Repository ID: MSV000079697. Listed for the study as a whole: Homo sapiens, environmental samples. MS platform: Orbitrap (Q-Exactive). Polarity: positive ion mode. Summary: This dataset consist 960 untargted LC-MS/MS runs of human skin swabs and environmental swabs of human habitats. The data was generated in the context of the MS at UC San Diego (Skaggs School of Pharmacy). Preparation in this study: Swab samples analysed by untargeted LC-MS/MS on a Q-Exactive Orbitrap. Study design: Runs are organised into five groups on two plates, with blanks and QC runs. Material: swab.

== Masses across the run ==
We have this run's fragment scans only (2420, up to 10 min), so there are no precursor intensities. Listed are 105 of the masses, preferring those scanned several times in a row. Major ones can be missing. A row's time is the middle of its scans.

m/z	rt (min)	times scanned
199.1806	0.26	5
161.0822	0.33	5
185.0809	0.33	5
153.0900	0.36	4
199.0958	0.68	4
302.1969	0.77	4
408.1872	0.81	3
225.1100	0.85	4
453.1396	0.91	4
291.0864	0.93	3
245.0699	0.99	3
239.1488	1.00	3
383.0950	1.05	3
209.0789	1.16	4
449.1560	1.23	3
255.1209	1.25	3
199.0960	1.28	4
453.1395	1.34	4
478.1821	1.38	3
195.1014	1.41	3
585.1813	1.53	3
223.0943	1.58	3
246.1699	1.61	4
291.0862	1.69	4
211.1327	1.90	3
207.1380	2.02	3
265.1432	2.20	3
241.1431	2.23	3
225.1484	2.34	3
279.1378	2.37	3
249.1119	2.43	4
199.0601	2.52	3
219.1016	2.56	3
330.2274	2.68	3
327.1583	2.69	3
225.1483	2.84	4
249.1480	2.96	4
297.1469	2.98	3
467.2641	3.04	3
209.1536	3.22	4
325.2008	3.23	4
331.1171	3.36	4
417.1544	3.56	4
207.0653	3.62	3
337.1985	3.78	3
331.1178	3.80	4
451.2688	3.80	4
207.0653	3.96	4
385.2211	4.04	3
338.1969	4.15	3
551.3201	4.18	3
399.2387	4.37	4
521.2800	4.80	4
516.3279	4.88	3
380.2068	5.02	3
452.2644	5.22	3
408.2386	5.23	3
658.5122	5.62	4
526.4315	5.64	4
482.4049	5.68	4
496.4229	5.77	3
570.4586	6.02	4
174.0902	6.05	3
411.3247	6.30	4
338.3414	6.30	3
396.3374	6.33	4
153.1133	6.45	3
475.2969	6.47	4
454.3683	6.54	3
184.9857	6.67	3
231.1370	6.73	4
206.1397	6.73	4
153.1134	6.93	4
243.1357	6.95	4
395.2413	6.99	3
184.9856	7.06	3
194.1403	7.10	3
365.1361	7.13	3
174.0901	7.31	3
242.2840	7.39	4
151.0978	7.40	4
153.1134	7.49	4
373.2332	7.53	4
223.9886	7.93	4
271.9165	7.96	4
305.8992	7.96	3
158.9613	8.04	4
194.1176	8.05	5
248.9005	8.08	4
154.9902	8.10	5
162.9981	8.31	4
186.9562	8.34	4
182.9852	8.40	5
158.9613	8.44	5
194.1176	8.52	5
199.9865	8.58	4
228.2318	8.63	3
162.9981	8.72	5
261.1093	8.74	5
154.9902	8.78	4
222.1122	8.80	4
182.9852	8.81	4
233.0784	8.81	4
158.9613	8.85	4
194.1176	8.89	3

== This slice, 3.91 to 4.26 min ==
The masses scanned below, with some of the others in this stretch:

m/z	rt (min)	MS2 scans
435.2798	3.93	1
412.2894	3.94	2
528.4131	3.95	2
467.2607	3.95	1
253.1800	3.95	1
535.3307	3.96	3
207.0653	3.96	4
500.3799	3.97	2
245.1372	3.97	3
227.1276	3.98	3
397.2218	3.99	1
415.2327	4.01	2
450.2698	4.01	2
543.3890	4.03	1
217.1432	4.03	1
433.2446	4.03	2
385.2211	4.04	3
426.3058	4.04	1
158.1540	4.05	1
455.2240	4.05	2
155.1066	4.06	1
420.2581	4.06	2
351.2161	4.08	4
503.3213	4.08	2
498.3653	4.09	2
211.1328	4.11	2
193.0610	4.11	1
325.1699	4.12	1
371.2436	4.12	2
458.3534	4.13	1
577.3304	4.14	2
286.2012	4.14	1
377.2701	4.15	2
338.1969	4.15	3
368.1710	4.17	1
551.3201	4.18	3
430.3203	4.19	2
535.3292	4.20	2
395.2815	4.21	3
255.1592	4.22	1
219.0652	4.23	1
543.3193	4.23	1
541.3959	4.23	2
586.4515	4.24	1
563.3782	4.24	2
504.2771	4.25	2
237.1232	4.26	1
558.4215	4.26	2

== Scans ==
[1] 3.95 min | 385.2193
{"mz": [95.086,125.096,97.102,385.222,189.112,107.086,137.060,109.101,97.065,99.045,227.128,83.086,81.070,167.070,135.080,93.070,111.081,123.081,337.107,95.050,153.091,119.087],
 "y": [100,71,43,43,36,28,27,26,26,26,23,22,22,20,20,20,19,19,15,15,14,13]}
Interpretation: Ion formula probably C18H34NaO7+. This ion alone may not settle the call.
Assigned peaks:
385.222 = C18H34NaO7+ precursor
227.128 = C12H19O4+
189.112 = C9H17O4+ (loss of C9H17NaO3)
167.070 = C9H11O3+
153.091 = C9H13O2+
137.060 = C8H9O2+
111.081 = C7H11O+
109.101 = C8H13+
107.086 = C8H11+
99.045 = C5H7O2+
97.102 = C7H13+
97.065 = C6H9O+
95.086 = C7H11+
95.050 = C6H7O+
93.070 = C7H9+
83.086 = C6H11+
81.070 = C6H9+

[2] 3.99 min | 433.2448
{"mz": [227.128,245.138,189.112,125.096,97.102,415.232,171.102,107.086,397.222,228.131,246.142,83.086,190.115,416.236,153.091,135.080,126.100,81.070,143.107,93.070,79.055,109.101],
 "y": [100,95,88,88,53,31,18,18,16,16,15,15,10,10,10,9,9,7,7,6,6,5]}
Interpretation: Ion formula probably C21H37O9+.
Assigned peaks:
415.232 = C21H35O8+ (loss of H2O)
397.222 = C21H33O7+ (loss of 2 H2O)
245.138 = C12H21O5+ (loss of C9H16O4)
227.128 = C12H19O4+
189.112 = C9H17O4+
171.102 = C9H15O3+
153.091 = C9H13O2+
143.107 = C8H15O2+
109.101 = C8H13+
107.086 = C8H11+
97.102 = C7H13+
93.070 = C7H9+
83.086 = C6H11+
81.070 = C6H9+
79.055 = C6H7+

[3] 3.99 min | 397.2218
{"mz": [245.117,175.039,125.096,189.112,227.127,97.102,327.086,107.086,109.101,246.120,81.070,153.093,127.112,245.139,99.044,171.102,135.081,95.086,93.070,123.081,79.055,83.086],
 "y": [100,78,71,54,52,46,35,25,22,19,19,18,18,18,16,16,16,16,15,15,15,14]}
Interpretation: Candidate ion formulas, none certain: C21H33O7+, score 0.51. If right, neutral C21H32O7, [M+H]+. If C21H33O7+: peaks explained: 245.139 C12H21O5+, 227.127 C12H19O4+, 189.112 C9H17O4+, 175.039 C10H7O3+, 171.102 C9H15O3+, 127.112 C8H15O+, 109.101 C8H13+, 107.086 C8H11+, 99.044 C5H7O2+, 97.102 C7H13+, 95.086 C7H11+, 93.070 C7H9+, 83.086 C6H11+, 81.070 C6H9+, 79.055 C6H7+.

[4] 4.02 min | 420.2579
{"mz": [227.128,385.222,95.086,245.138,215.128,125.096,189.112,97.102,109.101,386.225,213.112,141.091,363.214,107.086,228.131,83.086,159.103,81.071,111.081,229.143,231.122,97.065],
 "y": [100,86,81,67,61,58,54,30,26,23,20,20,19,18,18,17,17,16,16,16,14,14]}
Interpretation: Ion formula probably C20H38NO8+.
Assigned peaks:
385.222 = C20H33O7+ (loss of H2O + NH3)
245.138 = C12H21O5+ (loss of C8H17NO3)
231.122 = C11H19O5+ (loss of C9H19NO3)
229.143 = C12H21O4+ (loss of C8H17NO4)
227.128 = C12H19O4+ (loss of C8H19NO4)
215.128 = C11H19O4+
213.112 = C11H17O4+
189.112 = C9H17O4+
141.091 = C8H13O2+
111.081 = C7H11O+
109.101 = C8H13+
107.086 = C8H11+
97.102 = C7H13+
97.065 = C6H9O+
95.086 = C7H11+
83.086 = C6H11+
81.071 = C6H9+

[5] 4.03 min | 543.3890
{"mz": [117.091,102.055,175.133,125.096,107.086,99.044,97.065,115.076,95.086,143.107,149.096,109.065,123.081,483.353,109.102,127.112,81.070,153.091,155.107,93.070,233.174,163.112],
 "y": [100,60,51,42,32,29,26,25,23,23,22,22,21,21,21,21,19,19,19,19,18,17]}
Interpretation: Ion formula probably C30H55O8+.
Assigned peaks:
233.174 = C12H25O4+
175.133 = C9H19O3+
163.112 = C11H15O+
155.107 = C9H15O2+
153.091 = C9H13O2+
143.107 = C8H15O2+
127.112 = C8H15O+
117.091 = C6H13O2+
115.076 = C6H11O2+
109.102 = C8H13+
109.065 = C7H9O+
107.086 = C8H11+
99.044 = C5H7O2+
97.065 = C6H9O+
95.086 = C7H11+
93.070 = C7H9+
81.070 = C6H9+

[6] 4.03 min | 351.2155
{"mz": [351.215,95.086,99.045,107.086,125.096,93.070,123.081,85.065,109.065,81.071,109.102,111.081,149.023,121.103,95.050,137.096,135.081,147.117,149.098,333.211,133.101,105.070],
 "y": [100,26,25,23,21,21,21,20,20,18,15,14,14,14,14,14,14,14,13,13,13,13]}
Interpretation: C20H31O5+; most likely C20H30O5 as [M+H]+. No structure assigned.
Assigned peaks:
351.215 = C20H31O5+ precursor
149.023 = C8H5O3+
147.117 = C11H15+
137.096 = C9H13O+
111.081 = C7H11O+
109.102 = C8H13+
109.065 = C7H9O+
107.086 = C8H11+
105.070 = C8H9+
99.045 = C5H7O2+
95.086 = C7H11+
95.050 = C6H7O+
93.070 = C7H9+
85.065 = C5H9O+

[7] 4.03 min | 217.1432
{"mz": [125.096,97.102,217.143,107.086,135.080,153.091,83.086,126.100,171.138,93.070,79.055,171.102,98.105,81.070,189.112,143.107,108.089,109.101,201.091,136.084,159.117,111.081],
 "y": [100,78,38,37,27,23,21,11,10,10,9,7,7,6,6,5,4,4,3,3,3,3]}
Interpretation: Tentatively azelaic acid monoethyl ester, CCOC(=O)CCCCCCCC(=O)O (C11H20O4, [M+H]+).
Chance of each structure for C11H20O4 [M+H]+:
azelaic acid monoethyl ester, CCOC(=O)CCCCCCCC(=O)O (0.55)
Undecanedioic acid, O=C(O)CCCCCCCCCC(=O)O (0.03)
not listed (0.42)
Assigned peaks:
217.143 = C11H21O4+ precursor
189.112 = C9H17O4+ (loss of C2H4)
171.138 = C10H19O2+ (loss of CH2O2)
171.102 = C9H15O3+ (loss of C2H6O)
153.091 = C9H13O2+
143.107 = C8H15O2+ (loss of C3H6O2)
107.086 = C8H11+
97.102 = C7H13+ (loss of C4H8O4)
93.070 = C7H9+
83.086 = C6H11+ (loss of C5H10O4)
81.070 = C6H9+ (loss of C5H12O4)
79.055 = C6H7+

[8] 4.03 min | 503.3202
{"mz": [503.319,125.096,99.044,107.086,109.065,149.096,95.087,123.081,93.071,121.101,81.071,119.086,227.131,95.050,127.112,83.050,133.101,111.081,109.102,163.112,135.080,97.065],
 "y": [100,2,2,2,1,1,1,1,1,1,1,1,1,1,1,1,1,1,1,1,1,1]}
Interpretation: Ion formula probably C24H48NaO9+. This ion alone may not settle the call.
Assigned peaks:
503.319 = C24H48NaO9+ precursor
163.112 = C11H15O+
127.112 = C8H15O+
119.086 = C9H11+
111.081 = C7H11O+
109.102 = C8H13+
109.065 = C7H9O+
107.086 = C8H11+
99.044 = C5H7O2+
97.065 = C6H9O+
95.050 = C6H7O+
83.050 = C5H7O+

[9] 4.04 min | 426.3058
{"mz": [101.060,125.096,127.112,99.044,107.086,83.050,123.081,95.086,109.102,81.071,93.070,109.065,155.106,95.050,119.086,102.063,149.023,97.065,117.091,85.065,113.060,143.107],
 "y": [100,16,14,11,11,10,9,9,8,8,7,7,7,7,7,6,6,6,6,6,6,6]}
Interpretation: Candidate ion formulas, none certain: C20H44NO8+, score 0.62. If right, neutral C20H40O8, [M+NH4]+. If C20H44NO8+: fragment formulas: 155.106 C9H15O2+, 149.023 C8H5O3+, 143.107 C8H15O2+, 127.112 C8H15O+, 119.086 C9H11+, 117.091 C6H13O2+, 113.060 C6H9O2+, 109.102 C8H13+, 109.065 C7H9O+, 107.086 C8H11+, 101.060 C5H9O2+, 99.044 C5H7O2+, 97.065 C6H9O+, 95.086 C7H11+, 95.050 C6H7O+, 93.070 C7H9+, 85.065 C5H9O+, 83.050 C5H7O+, 81.071 C6H9+.

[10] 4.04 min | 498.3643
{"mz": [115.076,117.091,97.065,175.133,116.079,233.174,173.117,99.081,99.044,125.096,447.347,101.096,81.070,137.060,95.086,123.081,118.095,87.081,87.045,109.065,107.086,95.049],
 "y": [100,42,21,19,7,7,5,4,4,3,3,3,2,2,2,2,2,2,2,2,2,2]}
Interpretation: C24H52NO9+; most likely C24H48O9 as [M+NH4]+. No structure assigned.
Assigned peaks:
233.174 = C12H25O4+
175.133 = C9H19O3+
173.117 = C9H17O3+
117.091 = C6H13O2+
115.076 = C6H11O2+
99.081 = C6H11O+
97.065 = C6H9O+

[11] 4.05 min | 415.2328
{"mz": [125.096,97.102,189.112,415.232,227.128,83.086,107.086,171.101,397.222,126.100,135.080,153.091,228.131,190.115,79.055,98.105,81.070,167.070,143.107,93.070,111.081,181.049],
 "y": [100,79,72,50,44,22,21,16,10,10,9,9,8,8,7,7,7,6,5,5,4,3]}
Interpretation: Ion formula C21H35O8+; adduct and structure open.
Assigned peaks:
415.232 = C21H35O8+ precursor
397.222 = C21H33O7+ (loss of H2O)
227.128 = C12H19O4+ (loss of C9H16O4)
189.112 = C9H17O4+
171.101 = C9H15O3+
167.070 = C9H11O3+
153.091 = C9H13O2+
143.107 = C8H15O2+
107.086 = C8H11+
97.102 = C7H13+
93.070 = C7H9+
83.086 = C6H11+
81.070 = C6H9+
79.055 = C6H7+

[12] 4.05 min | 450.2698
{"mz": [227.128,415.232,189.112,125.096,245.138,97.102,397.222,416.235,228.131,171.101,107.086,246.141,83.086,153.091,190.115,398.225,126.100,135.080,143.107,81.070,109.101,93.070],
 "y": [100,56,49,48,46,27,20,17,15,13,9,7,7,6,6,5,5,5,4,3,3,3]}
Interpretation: Ion formula probably C21H40NO9+.
Assigned peaks:
415.232 = C21H35O8+ (loss of H2O + NH3)
397.222 = C21H33O7+ (loss of 2 H2O + NH3)
245.138 = C12H21O5+
227.128 = C12H19O4+
189.112 = C9H17O4+
171.101 = C9H15O3+
153.091 = C9H13O2+
107.086 = C8H11+
97.102 = C7H13+
83.086 = C6H11+

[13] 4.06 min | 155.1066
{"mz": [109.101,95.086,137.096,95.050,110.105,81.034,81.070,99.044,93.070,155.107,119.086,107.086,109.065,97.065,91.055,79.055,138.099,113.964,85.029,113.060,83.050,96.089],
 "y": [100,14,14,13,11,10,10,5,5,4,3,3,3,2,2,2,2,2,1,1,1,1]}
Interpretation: Ion formula C9H15O2+; adduct and structure open.
Assigned peaks:
155.107 = C9H15O2+ precursor
137.096 = C9H13O+ (loss of H2O)
109.101 = C8H13+ (loss of CH2O2)
99.044 = C5H7O2+ (loss of C4H8)
95.086 = C7H11+ (loss of C2H4O2)
95.050 = C6H7O+ (loss of C3H8O)
93.070 = C7H9+ (loss of C2H6O2)
81.070 = C6H9+ (loss of C3H6O2)
81.034 = C5H5O+ (loss of C4H10O)

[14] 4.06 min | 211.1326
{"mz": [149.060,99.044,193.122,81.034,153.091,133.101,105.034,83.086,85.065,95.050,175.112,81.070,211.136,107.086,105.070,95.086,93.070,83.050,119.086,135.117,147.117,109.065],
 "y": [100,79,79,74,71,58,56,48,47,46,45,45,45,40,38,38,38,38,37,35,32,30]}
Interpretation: Ion formula C12H19O3+; adduct and structure open.
Assigned peaks:
193.122 = C12H17O2+ (loss of H2O)
175.112 = C12H15O+ (loss of 2 H2O)
153.091 = C9H13O2+ (loss of C3H6O)
149.060 = C9H9O2+
147.117 = C11H15+ (loss of CH2O2 + H2O)
135.117 = C10H15+ (loss of C2H4O3)
119.086 = C9H11+ (loss of C3H8O3)
109.065 = C7H9O+ (loss of C5H10O2)
107.086 = C8H11+ (loss of C4H8O3)
105.070 = C8H9+ (loss of C4H10O3)
105.034 = C7H5O+
99.044 = C5H7O2+ (loss of C7H12O)
95.086 = C7H11+ (loss of C5H8O3)
95.050 = C6H7O+ (loss of C6H12O2)
93.070 = C7H9+ (loss of C5H10O3)
85.065 = C5H9O+ (loss of C7H10O2)
83.086 = C6H11+ (loss of C6H8O3)
83.050 = C5H7O+ (loss of C7H12O2)
81.070 = C6H9+ (loss of C6H10O3)
81.034 = C5H5O+ (loss of C7H14O2)

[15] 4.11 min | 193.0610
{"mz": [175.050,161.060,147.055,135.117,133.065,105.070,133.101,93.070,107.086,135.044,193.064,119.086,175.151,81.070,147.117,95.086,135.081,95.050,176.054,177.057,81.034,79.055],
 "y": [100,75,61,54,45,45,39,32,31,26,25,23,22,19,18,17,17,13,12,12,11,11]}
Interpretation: Ion formula probably C9H9N2O3+.

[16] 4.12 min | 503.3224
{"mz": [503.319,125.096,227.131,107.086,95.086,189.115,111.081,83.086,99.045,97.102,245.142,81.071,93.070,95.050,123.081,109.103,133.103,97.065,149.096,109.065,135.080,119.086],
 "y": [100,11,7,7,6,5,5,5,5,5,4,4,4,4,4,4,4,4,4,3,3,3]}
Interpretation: Appears at about the same time as scan 10, and together they fit one molecule, C24H48O9, as [M+NH4]+ there and [M+Na]+ here. Without that clue: Candidate ion formulas, none certain: C27H43N4O5+, score 0.12. Small ions: 119.086 C9H11+, 111.081 C7H11O+, 109.065 C7H9O+, 107.086 C8H11+, 99.045 C5H7O2+, 97.102 C7H13+, 97.065 C6H9O+, 95.086 C7H11+, 95.050 C6H7O+, 93.070 C7H9+, 83.086 C6H11+, 81.071 C6H9+.

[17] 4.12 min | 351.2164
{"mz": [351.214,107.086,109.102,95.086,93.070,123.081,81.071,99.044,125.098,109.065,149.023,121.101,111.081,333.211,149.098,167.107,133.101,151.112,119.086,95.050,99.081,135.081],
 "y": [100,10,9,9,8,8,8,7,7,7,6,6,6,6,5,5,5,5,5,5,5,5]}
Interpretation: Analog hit: FA 18:3;O2 | [M+H-H2O]+ | delta +58.0055 | +C2H2O2. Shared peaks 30, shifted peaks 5. That gives C20H31O5+. The scaffold is a hypothesis.
Assigned peaks:
351.214 = C20H31O5+ precursor
167.107 = C10H15O2+ (loss of C10H16O3)
151.112 = C10H15O+
119.086 = C9H11+
111.081 = C7H11O+
109.102 = C8H13+
109.065 = C7H9O+
107.086 = C8H11+
95.086 = C7H11+
95.050 = C6H7O+
93.070 = C7H9+
81.071 = C6H9+

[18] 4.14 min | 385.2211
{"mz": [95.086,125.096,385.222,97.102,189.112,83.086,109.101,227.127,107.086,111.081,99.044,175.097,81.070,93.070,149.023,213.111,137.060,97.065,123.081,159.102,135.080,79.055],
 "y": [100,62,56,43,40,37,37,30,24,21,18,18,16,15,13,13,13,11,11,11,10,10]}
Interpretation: Ion formula probably C20H33O7+. This ion alone may not settle the call.
Assigned peaks:
385.222 = C20H33O7+ precursor
227.127 = C12H19O4+ (loss of C8H14O3)
213.111 = C11H17O4+ (loss of C9H16O3)
189.112 = C9H17O4+ (loss of C11H16O3)
175.097 = C8H15O4+
159.102 = C8H15O3+
149.023 = C8H5O3+
137.060 = C8H9O2+
111.081 = C7H11O+
109.101 = C8H13+
107.086 = C8H11+
99.044 = C5H7O2+
97.102 = C7H13+
97.065 = C6H9O+
95.086 = C7H11+
93.070 = C7H9+
83.086 = C6H11+
81.070 = C6H9+
79.055 = C6H7+

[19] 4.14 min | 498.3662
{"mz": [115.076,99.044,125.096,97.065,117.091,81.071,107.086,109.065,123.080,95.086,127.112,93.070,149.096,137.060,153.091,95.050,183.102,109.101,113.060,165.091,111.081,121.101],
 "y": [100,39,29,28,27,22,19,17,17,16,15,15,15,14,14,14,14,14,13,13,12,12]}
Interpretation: Ion formula probably C24H52NO9+. This scan alone may not settle the call.
Assigned peaks:
183.102 = C10H15O3+
165.091 = C10H13O2+
153.091 = C9H13O2+
137.060 = C8H9O2+
127.112 = C8H15O+
117.091 = C6H13O2+
115.076 = C6H11O2+
113.060 = C6H9O2+
111.081 = C7H11O+
109.101 = C8H13+
109.065 = C7H9O+
107.086 = C8H11+
99.044 = C5H7O2+
97.065 = C6H9O+
95.086 = C7H11+
95.050 = C6H7O+
93.070 = C7H9+

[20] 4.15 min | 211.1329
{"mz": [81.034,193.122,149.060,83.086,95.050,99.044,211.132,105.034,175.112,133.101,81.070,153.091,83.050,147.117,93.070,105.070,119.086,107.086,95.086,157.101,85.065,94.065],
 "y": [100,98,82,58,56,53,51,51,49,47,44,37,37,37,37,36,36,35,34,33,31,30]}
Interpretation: C12H19O3+; most likely C12H18O3 as [M+H]+. No structure assigned.
Assigned peaks:
211.132 = C12H19O3+ precursor
193.122 = C12H17O2+ (loss of H2O)
175.112 = C12H15O+ (loss of 2 H2O)
157.101 = C12H13+ (loss of 3 H2O)
153.091 = C9H13O2+ (loss of C3H6O)
149.060 = C9H9O2+
147.117 = C11H15+ (loss of CH2O2 + H2O)
119.086 = C9H11+ (loss of C3H8O3)
107.086 = C8H11+ (loss of C4H8O3)
105.070 = C8H9+ (loss of C4H10O3)
105.034 = C7H5O+
99.044 = C5H7O2+ (loss of C7H12O)
95.086 = C7H11+ (loss of C5H8O3)
95.050 = C6H7O+ (loss of C6H12O2)
93.070 = C7H9+ (loss of C5H10O3)
85.065 = C5H9O+ (loss of C7H10O2)
83.086 = C6H11+ (loss of C6H8O3)
83.050 = C5H7O+ (loss of C7H12O2)
81.070 = C6H9+ (loss of C6H10O3)
81.034 = C5H5O+ (loss of C7H14O2)

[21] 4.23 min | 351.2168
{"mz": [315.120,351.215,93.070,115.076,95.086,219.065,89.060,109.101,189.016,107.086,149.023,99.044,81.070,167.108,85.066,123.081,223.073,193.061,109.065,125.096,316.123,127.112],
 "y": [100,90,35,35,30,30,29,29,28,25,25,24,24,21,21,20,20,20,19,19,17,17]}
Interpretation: C20H31O5+; most likely C20H30O5 as [M+H]+. No structure assigned.
Assigned peaks:
351.215 = C20H31O5+ precursor
149.023 = C8H5O3+
127.112 = C8H15O+
115.076 = C6H11O2+
109.101 = C8H13+
109.065 = C7H9O+
107.086 = C8H11+
99.044 = C5H7O2+
95.086 = C7H11+
93.070 = C7H9+
81.070 = C6H9+

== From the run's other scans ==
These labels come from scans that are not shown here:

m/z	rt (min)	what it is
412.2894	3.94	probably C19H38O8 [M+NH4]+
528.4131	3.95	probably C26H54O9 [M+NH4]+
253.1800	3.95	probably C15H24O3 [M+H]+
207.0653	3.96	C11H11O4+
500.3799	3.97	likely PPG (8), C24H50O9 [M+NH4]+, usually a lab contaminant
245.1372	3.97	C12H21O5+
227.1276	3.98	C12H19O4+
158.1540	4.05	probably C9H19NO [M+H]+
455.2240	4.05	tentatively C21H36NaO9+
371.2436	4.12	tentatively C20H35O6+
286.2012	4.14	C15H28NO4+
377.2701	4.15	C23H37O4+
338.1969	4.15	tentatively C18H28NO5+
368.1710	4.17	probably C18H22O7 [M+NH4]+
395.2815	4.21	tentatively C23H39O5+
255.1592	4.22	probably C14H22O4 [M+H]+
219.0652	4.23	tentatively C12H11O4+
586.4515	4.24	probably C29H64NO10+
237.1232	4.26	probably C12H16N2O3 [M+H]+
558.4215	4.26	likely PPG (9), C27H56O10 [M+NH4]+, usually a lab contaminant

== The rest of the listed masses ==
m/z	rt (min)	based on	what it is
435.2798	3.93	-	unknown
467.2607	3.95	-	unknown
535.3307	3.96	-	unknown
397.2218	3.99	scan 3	unknown
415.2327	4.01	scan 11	C21H35O8+
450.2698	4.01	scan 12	tentatively C21H40NO9+
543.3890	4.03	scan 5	tentatively C30H55O8+
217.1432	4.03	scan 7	tentatively azelaic acid monoethyl ester, C11H20O4 [M+H]+
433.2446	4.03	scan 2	tentatively C21H37O9+
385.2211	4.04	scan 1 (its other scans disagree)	tentatively C18H34NaO7+
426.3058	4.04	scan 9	unknown
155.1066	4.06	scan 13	C9H15O2+
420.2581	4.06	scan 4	tentatively C20H38NO8+
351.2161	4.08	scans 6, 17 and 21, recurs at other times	probably C20H30O5 [M+H]+ (perhaps background, or a peak's tail)
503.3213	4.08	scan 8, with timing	probably [M+Na]+ of the molecule that gives 498.3653 (C24H48O9)
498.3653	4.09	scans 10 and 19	probably C24H48O9 [M+NH4]+
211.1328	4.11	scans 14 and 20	probably C12H18O3 [M+H]+
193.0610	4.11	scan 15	tentatively C9H9N2O3+
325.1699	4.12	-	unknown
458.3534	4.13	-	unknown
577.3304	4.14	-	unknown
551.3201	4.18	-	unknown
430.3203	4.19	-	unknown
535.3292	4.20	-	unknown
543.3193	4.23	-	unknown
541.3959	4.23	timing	probably [M+H]+ of the molecule that gives 558.4215 (likely PPG (9)), usually a lab contaminant
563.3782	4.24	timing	probably [M+Na]+ of the molecule that gives 558.4215 (likely PPG (9)), usually a lab contaminant
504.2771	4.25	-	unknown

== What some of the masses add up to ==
- At 4.09 min, 2 masses probably come from one molecule, C24H48O9: 498.3653 [M+NH4]+ and 503.3213 [M+Na]+.
- At 4.26 min, 3 masses probably come from one molecule, likely PPG (9) (C27H56O10), usually a lab contaminant: 558.4215 [M+NH4]+, 541.3959 [M+H]+ and 563.3782 [M+Na]+.